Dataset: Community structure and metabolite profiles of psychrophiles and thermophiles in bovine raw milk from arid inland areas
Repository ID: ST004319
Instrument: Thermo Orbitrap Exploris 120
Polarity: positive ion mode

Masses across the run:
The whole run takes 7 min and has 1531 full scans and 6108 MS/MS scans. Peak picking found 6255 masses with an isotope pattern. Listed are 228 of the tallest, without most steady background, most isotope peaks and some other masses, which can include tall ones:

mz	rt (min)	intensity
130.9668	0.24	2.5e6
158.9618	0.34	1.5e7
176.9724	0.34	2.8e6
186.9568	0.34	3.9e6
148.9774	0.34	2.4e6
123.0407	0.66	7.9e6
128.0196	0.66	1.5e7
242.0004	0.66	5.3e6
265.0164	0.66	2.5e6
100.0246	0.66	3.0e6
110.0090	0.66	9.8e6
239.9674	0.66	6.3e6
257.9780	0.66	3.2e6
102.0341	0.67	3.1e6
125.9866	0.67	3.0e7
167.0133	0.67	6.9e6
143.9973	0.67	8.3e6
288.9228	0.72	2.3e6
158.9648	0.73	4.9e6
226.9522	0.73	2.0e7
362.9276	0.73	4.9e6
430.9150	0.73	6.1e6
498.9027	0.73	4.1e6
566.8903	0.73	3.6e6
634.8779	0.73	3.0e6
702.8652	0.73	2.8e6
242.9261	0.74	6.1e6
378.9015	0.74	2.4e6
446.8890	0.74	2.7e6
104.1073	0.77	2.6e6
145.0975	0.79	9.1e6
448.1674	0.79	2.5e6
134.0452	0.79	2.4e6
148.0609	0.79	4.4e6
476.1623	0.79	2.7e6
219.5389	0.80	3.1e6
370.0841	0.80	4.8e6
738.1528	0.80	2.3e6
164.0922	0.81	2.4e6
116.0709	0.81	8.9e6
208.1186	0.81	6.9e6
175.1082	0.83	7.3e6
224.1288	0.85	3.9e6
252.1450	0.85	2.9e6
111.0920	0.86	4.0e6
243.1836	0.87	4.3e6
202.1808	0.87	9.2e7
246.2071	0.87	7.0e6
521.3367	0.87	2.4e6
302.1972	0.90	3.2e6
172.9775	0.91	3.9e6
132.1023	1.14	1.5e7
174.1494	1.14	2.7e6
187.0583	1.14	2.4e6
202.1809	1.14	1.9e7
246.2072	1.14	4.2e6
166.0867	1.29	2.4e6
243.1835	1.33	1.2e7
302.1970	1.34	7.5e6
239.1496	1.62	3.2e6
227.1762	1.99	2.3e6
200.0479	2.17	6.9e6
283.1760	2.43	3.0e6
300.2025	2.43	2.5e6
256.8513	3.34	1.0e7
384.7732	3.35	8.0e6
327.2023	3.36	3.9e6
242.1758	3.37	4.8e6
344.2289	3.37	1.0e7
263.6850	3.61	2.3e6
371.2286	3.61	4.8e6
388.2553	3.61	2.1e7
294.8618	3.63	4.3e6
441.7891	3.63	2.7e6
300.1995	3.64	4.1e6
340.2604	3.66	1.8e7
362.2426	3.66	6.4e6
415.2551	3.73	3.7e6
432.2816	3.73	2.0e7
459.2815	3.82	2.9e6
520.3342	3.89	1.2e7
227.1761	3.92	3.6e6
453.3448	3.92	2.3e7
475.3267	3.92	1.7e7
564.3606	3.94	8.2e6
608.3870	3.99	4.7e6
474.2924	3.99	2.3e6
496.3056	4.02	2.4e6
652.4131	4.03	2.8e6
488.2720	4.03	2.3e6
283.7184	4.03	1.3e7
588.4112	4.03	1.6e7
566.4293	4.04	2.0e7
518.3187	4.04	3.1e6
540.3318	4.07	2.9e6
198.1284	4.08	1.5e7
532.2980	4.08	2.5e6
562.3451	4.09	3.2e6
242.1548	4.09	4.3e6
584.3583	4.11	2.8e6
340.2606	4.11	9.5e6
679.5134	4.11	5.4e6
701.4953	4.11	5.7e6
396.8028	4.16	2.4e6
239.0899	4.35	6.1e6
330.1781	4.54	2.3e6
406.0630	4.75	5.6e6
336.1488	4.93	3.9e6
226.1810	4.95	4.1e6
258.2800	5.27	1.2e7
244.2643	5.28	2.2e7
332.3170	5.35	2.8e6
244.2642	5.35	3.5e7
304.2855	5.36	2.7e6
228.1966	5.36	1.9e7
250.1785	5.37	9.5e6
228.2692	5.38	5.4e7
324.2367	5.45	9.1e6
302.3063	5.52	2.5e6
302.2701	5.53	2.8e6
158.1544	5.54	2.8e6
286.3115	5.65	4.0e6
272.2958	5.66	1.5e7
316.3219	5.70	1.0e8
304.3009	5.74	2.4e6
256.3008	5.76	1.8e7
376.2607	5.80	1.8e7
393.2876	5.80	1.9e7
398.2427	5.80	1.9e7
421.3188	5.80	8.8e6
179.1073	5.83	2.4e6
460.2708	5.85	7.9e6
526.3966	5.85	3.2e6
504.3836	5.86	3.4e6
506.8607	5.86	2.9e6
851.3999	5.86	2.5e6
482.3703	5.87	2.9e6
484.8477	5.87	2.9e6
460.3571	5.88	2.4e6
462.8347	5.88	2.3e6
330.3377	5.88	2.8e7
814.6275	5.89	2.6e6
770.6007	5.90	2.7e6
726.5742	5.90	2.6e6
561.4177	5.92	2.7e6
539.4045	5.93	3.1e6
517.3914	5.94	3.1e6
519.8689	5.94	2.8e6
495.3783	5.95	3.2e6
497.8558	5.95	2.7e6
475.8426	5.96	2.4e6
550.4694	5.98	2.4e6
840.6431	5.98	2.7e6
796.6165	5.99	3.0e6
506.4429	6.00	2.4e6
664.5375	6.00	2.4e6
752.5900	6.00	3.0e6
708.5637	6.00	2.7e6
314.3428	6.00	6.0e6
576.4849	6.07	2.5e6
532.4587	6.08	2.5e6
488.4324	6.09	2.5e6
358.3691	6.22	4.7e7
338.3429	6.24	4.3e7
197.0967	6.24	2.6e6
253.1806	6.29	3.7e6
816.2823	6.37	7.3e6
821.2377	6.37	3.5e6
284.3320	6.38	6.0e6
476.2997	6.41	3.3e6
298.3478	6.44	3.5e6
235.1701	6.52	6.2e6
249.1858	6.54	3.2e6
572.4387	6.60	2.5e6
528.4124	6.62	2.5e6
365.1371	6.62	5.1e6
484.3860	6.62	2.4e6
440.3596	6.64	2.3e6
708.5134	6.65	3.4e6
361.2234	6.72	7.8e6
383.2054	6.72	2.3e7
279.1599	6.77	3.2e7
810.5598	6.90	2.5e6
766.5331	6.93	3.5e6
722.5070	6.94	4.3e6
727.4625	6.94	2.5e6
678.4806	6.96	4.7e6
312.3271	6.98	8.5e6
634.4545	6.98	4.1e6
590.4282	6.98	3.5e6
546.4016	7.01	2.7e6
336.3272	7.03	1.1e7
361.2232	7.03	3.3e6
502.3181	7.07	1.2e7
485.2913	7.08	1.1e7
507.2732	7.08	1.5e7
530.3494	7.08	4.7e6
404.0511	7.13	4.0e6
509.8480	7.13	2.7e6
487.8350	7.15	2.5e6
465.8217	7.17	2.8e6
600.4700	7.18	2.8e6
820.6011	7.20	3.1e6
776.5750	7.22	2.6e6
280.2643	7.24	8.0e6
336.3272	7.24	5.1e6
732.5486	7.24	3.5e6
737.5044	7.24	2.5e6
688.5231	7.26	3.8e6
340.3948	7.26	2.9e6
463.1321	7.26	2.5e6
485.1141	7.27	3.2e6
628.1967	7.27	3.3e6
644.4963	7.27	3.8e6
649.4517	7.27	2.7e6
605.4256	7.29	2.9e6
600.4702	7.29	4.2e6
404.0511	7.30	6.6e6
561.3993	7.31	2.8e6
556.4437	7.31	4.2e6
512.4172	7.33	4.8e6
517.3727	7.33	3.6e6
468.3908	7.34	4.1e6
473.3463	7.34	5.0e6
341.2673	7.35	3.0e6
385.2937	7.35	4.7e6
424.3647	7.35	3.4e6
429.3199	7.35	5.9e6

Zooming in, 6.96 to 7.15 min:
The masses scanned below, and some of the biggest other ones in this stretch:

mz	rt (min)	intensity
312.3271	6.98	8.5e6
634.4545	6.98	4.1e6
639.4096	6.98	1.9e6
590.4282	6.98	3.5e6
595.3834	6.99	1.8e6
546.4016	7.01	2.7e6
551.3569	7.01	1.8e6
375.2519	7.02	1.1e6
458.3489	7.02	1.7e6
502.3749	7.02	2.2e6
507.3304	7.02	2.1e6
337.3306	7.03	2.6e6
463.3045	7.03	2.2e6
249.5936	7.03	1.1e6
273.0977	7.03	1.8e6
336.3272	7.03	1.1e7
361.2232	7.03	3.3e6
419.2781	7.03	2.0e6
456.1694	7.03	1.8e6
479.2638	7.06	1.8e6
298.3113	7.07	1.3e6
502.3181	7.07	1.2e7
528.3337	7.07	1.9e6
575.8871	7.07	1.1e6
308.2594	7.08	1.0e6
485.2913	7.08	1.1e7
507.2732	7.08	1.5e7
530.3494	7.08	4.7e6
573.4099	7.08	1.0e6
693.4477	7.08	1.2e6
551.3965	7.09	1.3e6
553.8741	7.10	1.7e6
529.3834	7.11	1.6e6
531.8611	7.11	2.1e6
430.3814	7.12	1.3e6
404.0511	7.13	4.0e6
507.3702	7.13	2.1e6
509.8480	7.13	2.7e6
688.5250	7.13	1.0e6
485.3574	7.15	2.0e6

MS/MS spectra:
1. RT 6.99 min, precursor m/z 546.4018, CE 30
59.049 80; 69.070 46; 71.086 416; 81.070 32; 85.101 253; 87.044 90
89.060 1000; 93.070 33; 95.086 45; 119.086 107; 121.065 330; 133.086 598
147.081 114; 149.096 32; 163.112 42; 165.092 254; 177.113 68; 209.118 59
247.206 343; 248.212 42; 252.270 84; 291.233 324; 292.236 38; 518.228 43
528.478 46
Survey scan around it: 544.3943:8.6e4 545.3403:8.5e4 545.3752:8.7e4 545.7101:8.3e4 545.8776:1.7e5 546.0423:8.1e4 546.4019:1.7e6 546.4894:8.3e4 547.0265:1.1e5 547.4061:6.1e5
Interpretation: [M+NH4]+ of C29H52O8; a weak lead is CCCCCCCCCc1ccc(OCCOCCOCCOCCOCCOCCOCCO)cc1 or something close to it. (p = 0.52). Class: Benzene and substituted derivatives.
Possible structures for C29H52O8 [M+NH4]+ (probability): CCCCCCCCCc1ccc(OCCOCCOCCOCCOCCOCCOCCO)cc1 (0.21); CCCCCCC(C)(C)c1ccc(OCCOCCOCCOCCOCCOCCOCCO)cc1 (0.18); not listed (0.61)
Peak assignments: 291.233 = C19H31O2+; 252.270 = C17H34N+; 247.206 = C17H27O+; 209.118 = C12H17O3+; 165.092 = C10H13O2+; 163.112 = C11H15O+; 147.081 = C10H11O+; 121.065 = C8H9O+; 119.086 = C9H11+; 95.086 = C7H11+; 87.044 = C4H7O2+; 85.101 = C6H13+; 71.086 = C5H11+; 69.070 = C5H9+; 59.049 = C3H7O+

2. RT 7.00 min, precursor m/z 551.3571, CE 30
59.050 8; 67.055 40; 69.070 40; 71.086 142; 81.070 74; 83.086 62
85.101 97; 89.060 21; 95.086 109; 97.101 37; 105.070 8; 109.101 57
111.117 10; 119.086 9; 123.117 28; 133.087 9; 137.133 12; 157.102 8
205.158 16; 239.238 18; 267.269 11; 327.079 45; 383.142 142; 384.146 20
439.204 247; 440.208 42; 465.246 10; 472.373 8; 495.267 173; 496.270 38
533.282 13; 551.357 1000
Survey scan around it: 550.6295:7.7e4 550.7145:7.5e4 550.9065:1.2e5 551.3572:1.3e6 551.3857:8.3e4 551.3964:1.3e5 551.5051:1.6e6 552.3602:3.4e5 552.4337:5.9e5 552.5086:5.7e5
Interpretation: Elutes with scan 1, and together they fit one molecule, C29H52O8, as [M+NH4]+ there and [M+Na]+ here. The ion is then C29H52NaO8+.

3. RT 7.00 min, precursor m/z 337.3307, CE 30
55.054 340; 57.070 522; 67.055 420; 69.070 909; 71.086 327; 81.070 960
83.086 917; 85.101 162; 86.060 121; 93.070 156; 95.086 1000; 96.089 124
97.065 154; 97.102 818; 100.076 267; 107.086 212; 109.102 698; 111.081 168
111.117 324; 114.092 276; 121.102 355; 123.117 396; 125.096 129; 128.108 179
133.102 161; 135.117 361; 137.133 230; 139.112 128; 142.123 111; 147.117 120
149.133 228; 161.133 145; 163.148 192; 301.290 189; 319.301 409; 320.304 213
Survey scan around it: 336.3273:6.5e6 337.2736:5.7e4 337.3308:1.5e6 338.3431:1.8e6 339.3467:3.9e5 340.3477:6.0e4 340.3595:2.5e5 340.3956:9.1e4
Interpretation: Tentative composition C22H42NO+. What was isolated is the M+1 isotope of that ion. (p = 0.51)

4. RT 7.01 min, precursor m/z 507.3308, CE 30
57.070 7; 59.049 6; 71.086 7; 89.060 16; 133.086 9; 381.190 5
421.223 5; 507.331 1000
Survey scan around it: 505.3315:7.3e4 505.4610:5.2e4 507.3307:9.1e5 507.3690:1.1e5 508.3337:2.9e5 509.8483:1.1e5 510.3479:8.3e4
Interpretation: [M+Na]+ of C27H48O7; a weak lead is CCCCCCCCCc1ccc(OCCOCCOCCOCCOCCOCCO)cc1 or something close to it. (p = 0.50). Class: Benzene and substituted derivatives. Another ion of the same compound would help confirm this.
Peak assignments: 507.331 = precursor; 381.190 = C18H30NaO7+; 71.086 = C5H11+; 59.049 = C3H7O+; 57.070 = C4H9+

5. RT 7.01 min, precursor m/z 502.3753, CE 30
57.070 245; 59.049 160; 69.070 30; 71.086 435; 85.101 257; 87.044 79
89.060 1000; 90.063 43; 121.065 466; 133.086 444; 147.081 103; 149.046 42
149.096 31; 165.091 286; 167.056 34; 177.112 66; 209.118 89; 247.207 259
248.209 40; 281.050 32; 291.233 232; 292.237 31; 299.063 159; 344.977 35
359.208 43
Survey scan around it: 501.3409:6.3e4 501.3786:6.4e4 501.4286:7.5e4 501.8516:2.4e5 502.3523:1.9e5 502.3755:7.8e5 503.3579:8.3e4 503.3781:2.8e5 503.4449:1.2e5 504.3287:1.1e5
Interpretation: Comes out with scan 4, and together they fit one molecule, C27H48O7, as [M+Na]+ there and [M+NH4]+ here. That would make the ion C27H52NO7+.
Possible structures for C27H48O7 [M+NH4]+ (probability): CCCCCCC(C)(C)c1ccc(OCCOCCOCCOCCOCCOCCO)cc1 (0.21); CCCCCCCCCc1ccc(OCCOCCOCCOCCOCCOCCO)cc1 (0.14); not listed (0.65)
Peak assignments: 359.208 = C18H31O7+; 247.207 = C17H27O+; 209.118 = C12H17O3+; 165.091 = C10H13O2+; 149.046 = C5H9O5+; 147.081 = C10H11O+; 121.065 = C8H9O+; 87.044 = C4H7O2+; 85.101 = C6H13+; 71.086 = C5H11+; 59.049 = C3H7O+; 57.070 = C4H9+

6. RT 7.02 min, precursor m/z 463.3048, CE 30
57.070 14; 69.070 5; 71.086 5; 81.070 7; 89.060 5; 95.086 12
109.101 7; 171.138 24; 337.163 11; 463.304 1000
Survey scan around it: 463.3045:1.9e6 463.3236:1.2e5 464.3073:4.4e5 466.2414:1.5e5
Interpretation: [M+Na]+ of C25H44O6; a weak lead is CCCCCCCCCc1ccc(OCCOCCOCCOCCOCCO)cc1 or something close to it. Another ion of the same compound would help confirm this. (p = 0.51).
Peak assignments: 463.304 = precursor; 337.163 = C16H26NaO6+; 171.138 = C10H19O2+; 109.101 = C8H13+; 95.086 = C7H11+; 81.070 = C6H9+; 71.086 = C5H11+; 69.070 = C5H9+; 57.070 = C4H9+

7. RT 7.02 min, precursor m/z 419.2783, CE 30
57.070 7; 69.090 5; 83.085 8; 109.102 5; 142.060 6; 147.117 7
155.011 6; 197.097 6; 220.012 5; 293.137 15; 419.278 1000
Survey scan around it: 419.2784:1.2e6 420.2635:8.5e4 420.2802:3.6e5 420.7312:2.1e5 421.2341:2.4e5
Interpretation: Ion C23H40NaO5+, likely [M+Na]+ of C23H40O5; structure open. Another ion of the same compound would help confirm this. (p = 0.90).
Peak assignments: 419.278 = precursor; 293.137 = C14H22NaO5+; 197.097 = C14H13O+; 147.117 = C11H15+; 109.102 = C8H13+; 83.085 = C6H11+; 57.070 = C4H9+

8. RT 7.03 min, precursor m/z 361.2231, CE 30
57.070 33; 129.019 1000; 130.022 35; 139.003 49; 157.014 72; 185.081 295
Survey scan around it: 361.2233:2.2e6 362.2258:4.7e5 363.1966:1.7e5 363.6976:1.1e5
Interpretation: Level 2: Tributyl citrate | C18H32O7 | [M+H]+ | CCCCOC(=O)CC(O)(CC(=O)OCCCC)C(=O)OCCCC. Compound class: Organic acids and derivatives > Carboxylic acids and derivatives.
Peak assignments: 185.081 = C9H13O4+; 157.014 = C6H5O5+; 129.019 = C5H5O4+; 57.070 = C4H9+ (piece *CCCC)

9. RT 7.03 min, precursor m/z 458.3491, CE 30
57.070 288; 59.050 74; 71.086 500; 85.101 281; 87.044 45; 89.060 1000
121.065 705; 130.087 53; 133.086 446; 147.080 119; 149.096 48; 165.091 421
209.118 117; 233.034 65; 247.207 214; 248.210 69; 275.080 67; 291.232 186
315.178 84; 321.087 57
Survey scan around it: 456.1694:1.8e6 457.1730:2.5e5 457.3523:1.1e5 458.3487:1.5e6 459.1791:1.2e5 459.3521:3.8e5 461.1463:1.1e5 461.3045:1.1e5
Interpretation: Elutes with scan 6, and together they fit one molecule, C25H44O6, as [M+Na]+ there and [M+NH4]+ here. [M+NH4]+ of C25H44O6; a weak lead is CCCCCCCCCc1ccc(OCCOCCOCCOCCOCCO)cc1 or something close to it. (p = 0.51). Class: Benzene and substituted derivatives.
Possible structures for C25H44O6 [M+NH4]+ (probability): CCCCCCCCCc1ccc(OCCOCCOCCOCCOCCO)cc1 (0.17); CCCCCCC(C)(C)c1ccc(OCCOCCOCCOCCOCCO)cc1 (0.13); not listed (0.70)
Peak assignments: 247.207 = C17H27O+; 209.118 = C12H17O3+; 165.091 = C10H13O2+; 149.096 = C10H13O+; 147.080 = C10H11O+; 121.065 = C8H9O+; 87.044 = C4H7O2+; 85.101 = C6H13+; 71.086 = C5H11+; 59.050 = C3H7O+; 57.070 = C4H9+

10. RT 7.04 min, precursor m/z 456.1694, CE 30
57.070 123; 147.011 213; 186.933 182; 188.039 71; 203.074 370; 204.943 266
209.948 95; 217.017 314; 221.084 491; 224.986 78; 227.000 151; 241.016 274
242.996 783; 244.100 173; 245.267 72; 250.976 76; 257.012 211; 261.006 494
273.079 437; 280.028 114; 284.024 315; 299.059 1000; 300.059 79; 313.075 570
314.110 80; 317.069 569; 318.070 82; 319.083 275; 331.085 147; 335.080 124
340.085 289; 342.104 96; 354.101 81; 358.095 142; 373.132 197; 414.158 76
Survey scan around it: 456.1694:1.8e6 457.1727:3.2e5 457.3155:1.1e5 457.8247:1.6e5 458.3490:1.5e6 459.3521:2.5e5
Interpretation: Fragments with one fitting formula: 57.070 C4H9+.

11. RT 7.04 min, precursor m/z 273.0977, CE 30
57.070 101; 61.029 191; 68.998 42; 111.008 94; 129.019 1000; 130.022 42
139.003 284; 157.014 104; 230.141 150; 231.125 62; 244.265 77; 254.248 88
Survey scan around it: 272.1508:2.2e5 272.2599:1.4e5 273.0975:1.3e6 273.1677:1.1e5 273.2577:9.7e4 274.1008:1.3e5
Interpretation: The ion is C12H17O7+. (p = 0.99). Class: Carboxylic acids and derivatives.
Peak assignments: 157.014 = C6H5O5+; 129.019 = C5H5O4+; 111.008 = C5H3O3+; 68.998 = C3HO2+; 61.029 = C2H5O2+; 57.070 = C4H9+

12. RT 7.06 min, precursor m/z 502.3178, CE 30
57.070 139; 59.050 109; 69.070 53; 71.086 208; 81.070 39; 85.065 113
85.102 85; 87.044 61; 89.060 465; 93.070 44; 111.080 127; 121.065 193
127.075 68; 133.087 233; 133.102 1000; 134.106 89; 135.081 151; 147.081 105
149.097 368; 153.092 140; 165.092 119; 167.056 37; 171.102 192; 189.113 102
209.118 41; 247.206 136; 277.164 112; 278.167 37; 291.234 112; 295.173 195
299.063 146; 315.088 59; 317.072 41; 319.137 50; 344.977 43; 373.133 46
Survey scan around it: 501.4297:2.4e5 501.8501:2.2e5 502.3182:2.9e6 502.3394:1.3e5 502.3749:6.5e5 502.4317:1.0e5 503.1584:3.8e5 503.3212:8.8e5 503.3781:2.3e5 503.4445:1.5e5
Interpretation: The ion is C29H44NO6+. (p = 0.97).
Peak assignments: 247.206 = C17H27O+; 209.118 = C12H17O3+; 189.113 = C9H17O4+; 171.102 = C9H15O3+; 165.092 = C10H13O2+; 153.092 = C9H13O2+; 149.097 = C10H13O+; 147.081 = C10H11O+; 135.081 = C9H11O+; 133.102 = C10H13+; 127.075 = C7H11O2+; 121.065 = C8H9O+; 111.080 = C7H11O+; 93.070 = C7H9+; 87.044 = C4H7O2+; 85.102 = C6H13+; 85.065 = C5H9O+; 71.086 = C5H11+; 69.070 = C5H9+; 59.050 = C3H7O+; 57.070 = C4H9+

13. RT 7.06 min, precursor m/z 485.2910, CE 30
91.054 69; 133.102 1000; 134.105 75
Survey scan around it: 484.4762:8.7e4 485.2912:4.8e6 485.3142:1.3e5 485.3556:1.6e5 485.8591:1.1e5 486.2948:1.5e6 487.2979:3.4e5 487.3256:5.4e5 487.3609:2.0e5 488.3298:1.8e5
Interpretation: Elutes with scan 12, and the two masses fit one molecule, C29H40O6, as [M+NH4]+ there and [M+H]+ here. C29H40O6, [M+H]+: CCCc1ccc(C2OC(C(O)CO)C3OC(c4ccc(CCC)cc4)OC(CCC)C3O2)cc1 or an isomer (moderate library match). Compound class: Benzene and substituted derivatives.
Peak assignments: 133.102 = C10H13+; 91.054 = C7H7+

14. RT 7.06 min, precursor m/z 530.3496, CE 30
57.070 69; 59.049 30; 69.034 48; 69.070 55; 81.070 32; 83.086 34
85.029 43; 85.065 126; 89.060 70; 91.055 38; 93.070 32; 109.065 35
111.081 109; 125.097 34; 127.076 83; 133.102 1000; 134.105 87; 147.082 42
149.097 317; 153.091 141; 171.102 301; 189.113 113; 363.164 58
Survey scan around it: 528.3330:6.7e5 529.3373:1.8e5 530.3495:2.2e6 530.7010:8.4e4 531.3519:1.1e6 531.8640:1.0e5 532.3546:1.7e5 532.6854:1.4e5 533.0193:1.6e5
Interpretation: Ion C31H48NO6+, likely [M+NH4]+ of C31H44O6; structure open. (p = 0.87). Class: Benzene and substituted derivatives.
Peak assignments: 189.113 = C9H17O4+; 171.102 = C9H15O3+; 153.091 = C9H13O2+; 149.097 = C10H13O+; 147.082 = C10H11O+; 133.102 = C10H13+; 127.076 = C7H11O2+; 111.081 = C7H11O+; 85.065 = C5H9O+; 85.029 = C4H5O2+; 69.070 = C5H9+; 69.034 = C4H5O+; 57.070 = C4H9+

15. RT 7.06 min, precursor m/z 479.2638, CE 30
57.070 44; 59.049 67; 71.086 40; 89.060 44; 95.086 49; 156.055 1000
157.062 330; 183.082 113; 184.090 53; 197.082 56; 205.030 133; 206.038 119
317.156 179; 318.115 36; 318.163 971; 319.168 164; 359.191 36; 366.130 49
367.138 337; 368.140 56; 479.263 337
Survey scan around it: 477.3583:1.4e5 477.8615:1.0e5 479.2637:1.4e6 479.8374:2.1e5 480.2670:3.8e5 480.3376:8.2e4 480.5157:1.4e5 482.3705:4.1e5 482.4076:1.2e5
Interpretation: Tentative composition C25H44NaO3S2+. (p = 0.65).
Peak assignments: 479.263 = precursor; 367.138 = C17H28NaO3S2+; 318.163 = C17H27NaO2S+•; 317.156 = C17H26NaO2S+; 205.030 = C9H10NaO2S+; 157.062 = C9H10NaO+; 95.086 = C7H11+; 59.049 = C3H7O+; 57.070 = C4H9+

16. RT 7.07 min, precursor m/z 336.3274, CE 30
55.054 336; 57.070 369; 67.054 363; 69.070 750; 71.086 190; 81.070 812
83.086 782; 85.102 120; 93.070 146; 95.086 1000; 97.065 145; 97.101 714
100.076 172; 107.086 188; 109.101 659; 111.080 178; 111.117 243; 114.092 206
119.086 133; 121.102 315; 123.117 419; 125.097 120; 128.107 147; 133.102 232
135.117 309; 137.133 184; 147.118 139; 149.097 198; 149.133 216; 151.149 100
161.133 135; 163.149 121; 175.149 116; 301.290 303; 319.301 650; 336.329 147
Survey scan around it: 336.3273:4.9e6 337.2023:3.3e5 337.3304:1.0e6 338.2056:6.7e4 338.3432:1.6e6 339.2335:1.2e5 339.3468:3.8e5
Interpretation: A weak lead: FA 22:2 amide, C22H41NO, [M+H]+. (p = 0.61).
Peak assignments: 336.329 = precursor; 319.301 = C22H39O+; 301.290 = C22H37+; 175.149 = C13H19+; 163.149 = C12H19+; 161.133 = C12H17+; 151.149 = C11H19+; 149.133 = C11H17+; 149.097 = C10H13O+; 147.118 = C11H15+; 137.133 = C10H17+; 135.117 = C10H15+; 133.102 = C10H13+; 128.107 = C7H14NO+; 125.097 = C8H13O+; 123.117 = C9H15+; 121.102 = C9H13+; 119.086 = C9H11+; 114.092 = C6H12NO+; 111.117 = C8H15+; 111.080 = C7H11O+; 109.101 = C8H13+; 107.086 = C8H11+; 100.076 = C5H10NO+; 97.101 = C7H13+; 97.065 = C6H9O+; 95.086 = C7H11+; 93.070 = C7H9+; 85.102 = C6H13+; 83.086 = C6H11+; 81.070 = C6H9+; 71.086 = C5H11+; 69.070 = C5H9+; 67.054 = C5H7+; 57.070 = C4H9+; 55.054 = C4H7+

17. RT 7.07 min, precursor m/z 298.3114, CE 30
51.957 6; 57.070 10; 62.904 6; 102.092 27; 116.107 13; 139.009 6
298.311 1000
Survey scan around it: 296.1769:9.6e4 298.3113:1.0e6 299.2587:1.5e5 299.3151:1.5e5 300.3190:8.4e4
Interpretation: Ion C19H40NO+, likely [M+H]+ of C19H39NO; structure open. (p = 0.94).
Peak assignments: 298.311 = precursor; 116.107 = C6H14NO+; 102.092 = C5H12NO+; 57.070 = C4H9+

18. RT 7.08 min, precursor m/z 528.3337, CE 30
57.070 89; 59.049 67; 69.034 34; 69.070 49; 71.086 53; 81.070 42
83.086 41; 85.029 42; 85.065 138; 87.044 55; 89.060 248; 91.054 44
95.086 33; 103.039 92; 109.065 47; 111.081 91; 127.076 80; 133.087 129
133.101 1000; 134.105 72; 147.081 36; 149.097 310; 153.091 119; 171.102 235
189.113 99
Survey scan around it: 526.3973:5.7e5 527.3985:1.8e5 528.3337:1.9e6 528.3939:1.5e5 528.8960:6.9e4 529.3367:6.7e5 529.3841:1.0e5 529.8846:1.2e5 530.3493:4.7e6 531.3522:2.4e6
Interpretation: Tentative composition C31H46NO6+. (p = 0.58).
Peak assignments: 189.113 = C9H17O4+; 171.102 = C9H15O3+; 153.091 = C9H13O2+; 149.097 = C10H13O+; 133.101 = C10H13+; 127.076 = C7H11O2+; 111.081 = C7H11O+; 109.065 = C7H9O+; 103.039 = C4H7O3+; 91.054 = C7H7+; 87.044 = C4H7O2+; 85.065 = C5H9O+; 85.029 = C4H5O2+; 83.086 = C6H11+; 81.070 = C6H9+; 71.086 = C5H11+; 69.070 = C5H9+; 59.049 = C3H7O+; 57.070 = C4H9+

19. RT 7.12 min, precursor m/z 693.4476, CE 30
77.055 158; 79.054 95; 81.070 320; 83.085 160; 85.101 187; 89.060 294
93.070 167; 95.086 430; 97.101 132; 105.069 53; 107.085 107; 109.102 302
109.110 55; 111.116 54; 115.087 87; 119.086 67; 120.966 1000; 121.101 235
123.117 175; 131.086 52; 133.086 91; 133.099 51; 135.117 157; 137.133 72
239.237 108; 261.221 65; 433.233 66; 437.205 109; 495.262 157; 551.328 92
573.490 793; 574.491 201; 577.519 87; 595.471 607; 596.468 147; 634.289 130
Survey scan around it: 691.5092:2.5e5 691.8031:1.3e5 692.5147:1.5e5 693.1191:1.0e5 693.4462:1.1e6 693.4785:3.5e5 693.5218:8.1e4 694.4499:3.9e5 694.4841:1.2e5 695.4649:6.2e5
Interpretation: The ion is C37H67NaO8P+. (p = 0.98). Class: Glycerophospholipids.
Peak assignments: 595.471 = C37H64NaO4+; 433.233 = C19H39NaO7P+; 261.221 = C18H29O+; 239.237 = C16H31O+; 137.133 = C10H17+; 135.117 = C10H15+; 131.086 = C10H11+; 123.117 = C9H15+; 121.101 = C9H13+; 119.086 = C9H11+; 111.116 = C8H15+; 109.102 = C8H13+; 107.085 = C8H11+; 105.069 = C8H9+; 97.101 = C7H13+; 95.086 = C7H11+; 93.070 = C7H9+; 85.101 = C6H13+; 83.085 = C6H11+; 81.070 = C6H9+; 79.054 = C6H7+

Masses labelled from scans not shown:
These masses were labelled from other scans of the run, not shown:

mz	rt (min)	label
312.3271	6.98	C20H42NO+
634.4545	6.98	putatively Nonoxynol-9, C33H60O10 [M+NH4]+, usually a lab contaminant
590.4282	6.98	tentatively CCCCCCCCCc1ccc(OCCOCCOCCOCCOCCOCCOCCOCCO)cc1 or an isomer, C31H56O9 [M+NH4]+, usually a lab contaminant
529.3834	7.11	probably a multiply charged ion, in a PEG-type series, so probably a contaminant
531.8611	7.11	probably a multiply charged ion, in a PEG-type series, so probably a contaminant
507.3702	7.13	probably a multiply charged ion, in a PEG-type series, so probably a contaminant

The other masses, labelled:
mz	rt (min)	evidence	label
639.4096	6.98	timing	probably [M+Na]+ of the molecule that gives 634.4545 (putatively Nonoxynol-9), usually a lab contaminant
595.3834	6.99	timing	probably [M+Na]+ of the molecule that gives 590.4282 (tentatively CCCCCCCCCc1ccc(OCCOCCOCCOCCOCCOCCOCCOCCO)cc1 or an isomer), usually a lab contaminant
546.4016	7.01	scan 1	tentatively CCCCCCCCCc1ccc(OCCOCCOCCOCCOCCOCCOCCO)cc1 or an isomer, C29H52O8 [M+NH4]+, usually a lab contaminant
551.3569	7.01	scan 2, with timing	probably [M+Na]+ of the molecule that gives 546.4016 (tentatively CCCCCCCCCc1ccc(OCCOCCOCCOCCOCCOCCOCCO)cc1 or an isomer), usually a lab contaminant
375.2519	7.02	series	likely an ethoxylated polymer, one of a series 44.026 Da apart in neutral mass
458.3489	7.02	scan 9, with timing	probably [M+NH4]+ of the molecule that gives 463.3045 (tentatively CCCCCCCCCc1ccc(OCCOCCOCCOCCOCCO)cc1 or an isomer), usually a lab contaminant
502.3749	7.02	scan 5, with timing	probably [M+NH4]+ of the molecule that gives 507.3304 (tentatively CCCCCCCCCc1ccc(OCCOCCOCCOCCOCCOCCO)cc1 or an isomer), usually a lab contaminant
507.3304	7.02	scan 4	tentatively CCCCCCCCCc1ccc(OCCOCCOCCOCCOCCOCCO)cc1 or an isomer, C27H48O7 [M+Na]+, usually a lab contaminant
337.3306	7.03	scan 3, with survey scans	probably an isotope peak of 336.3272
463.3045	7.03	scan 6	tentatively CCCCCCCCCc1ccc(OCCOCCOCCOCCOCCO)cc1 or an isomer, C25H44O6 [M+Na]+, usually a lab contaminant
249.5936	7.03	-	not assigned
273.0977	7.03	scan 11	C12H17O7+
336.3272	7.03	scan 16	tentatively FA 22:2 amide, C22H41NO [M+H]+, usually a lab contaminant
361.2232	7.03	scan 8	putatively Tributyl citrate, C18H32O7 [M+H]+, usually a lab contaminant
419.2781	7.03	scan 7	probably C23H40O5 [M+Na]+, in a PEG-type series, so probably a contaminant
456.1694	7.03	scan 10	not assigned
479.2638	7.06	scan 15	tentatively C25H44NaO3S2+
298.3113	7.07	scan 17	probably C19H39NO [M+H]+
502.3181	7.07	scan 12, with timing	probably [M+NH4]+ of the molecule that gives 485.2913 (C29H40O6)
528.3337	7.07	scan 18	tentatively C31H46NO6+
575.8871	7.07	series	likely an ethoxylated polymer, one of a series 44.026 Da apart in neutral mass
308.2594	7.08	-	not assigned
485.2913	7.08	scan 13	tentatively CCCc1ccc(C2OC(C(O)CO)C3OC(c4ccc(CCC)cc4)OC(CCC)C3O2)cc1 or an isomer, C29H40O6 [M+H]+
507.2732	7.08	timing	probably [M+Na]+ of the molecule that gives 485.2913 (C29H40O6)
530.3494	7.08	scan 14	probably C31H44O6 [M+NH4]+
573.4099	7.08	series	likely an ethoxylated polymer, one of a series 44.026 Da apart in neutral mass
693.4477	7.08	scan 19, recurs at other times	C37H67NaO8P+ (perhaps background, or a peak's tail)
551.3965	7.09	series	likely an ethoxylated polymer, one of a series 44.026 Da apart in neutral mass
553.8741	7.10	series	likely an ethoxylated polymer, one of a series 44.026 Da apart in neutral mass
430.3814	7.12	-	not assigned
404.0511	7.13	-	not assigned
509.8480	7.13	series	likely an ethoxylated polymer, one of a series 44.026 Da apart in neutral mass
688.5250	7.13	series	likely an ethoxylated polymer, one of a series 44.026 Da apart in neutral mass
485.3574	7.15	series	likely an ethoxylated polymer, one of a series 44.026 Da apart in neutral mass

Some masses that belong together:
- At 6.98 min, 2 masses probably come from one molecule, putatively Nonoxynol-9 (C33H60O10), usually a lab contaminant: 634.4545 [M+NH4]+ and 639.4096 [M+Na]+.
- At 6.98 min, 2 masses probably come from one molecule, tentatively CCCCCCCCCc1ccc(OCCOCCOCCOCCOCCOCCOCCOCCO)cc1 or an isomer (C31H56O9), usually a lab contaminant: 590.4282 [M+NH4]+ and 595.3834 [M+Na]+.
- At 7.01 min, 2 masses probably come from one molecule, tentatively CCCCCCCCCc1ccc(OCCOCCOCCOCCOCCOCCOCCO)cc1 or an isomer (C29H52O8), usually a lab contaminant: 546.4016 [M+NH4]+ and 551.3569 [M+Na]+.
- At 7.02 min, 2 masses probably come from one molecule, tentatively CCCCCCCCCc1ccc(OCCOCCOCCOCCOCCOCCO)cc1 or an isomer (C27H48O7), usually a lab contaminant: 507.3304 [M+Na]+ and 502.3749 [M+NH4]+.
- At 7.03 min, 2 masses probably come from one molecule, tentatively CCCCCCCCCc1ccc(OCCOCCOCCOCCOCCO)cc1 or an isomer (C25H44O6), usually a lab contaminant: 463.3045 [M+Na]+ and 458.3489 [M+NH4]+.
- At 7.08 min, 3 masses probably come from one molecule, tentatively CCCc1ccc(C2OC(C(O)CO)C3OC(c4ccc(CCC)cc4)OC(CCC)C3O2)cc1 or an isomer (C29H40O6): 485.2913 [M+H]+, 507.2732 [M+Na]+ and 502.3181 [M+NH4]+.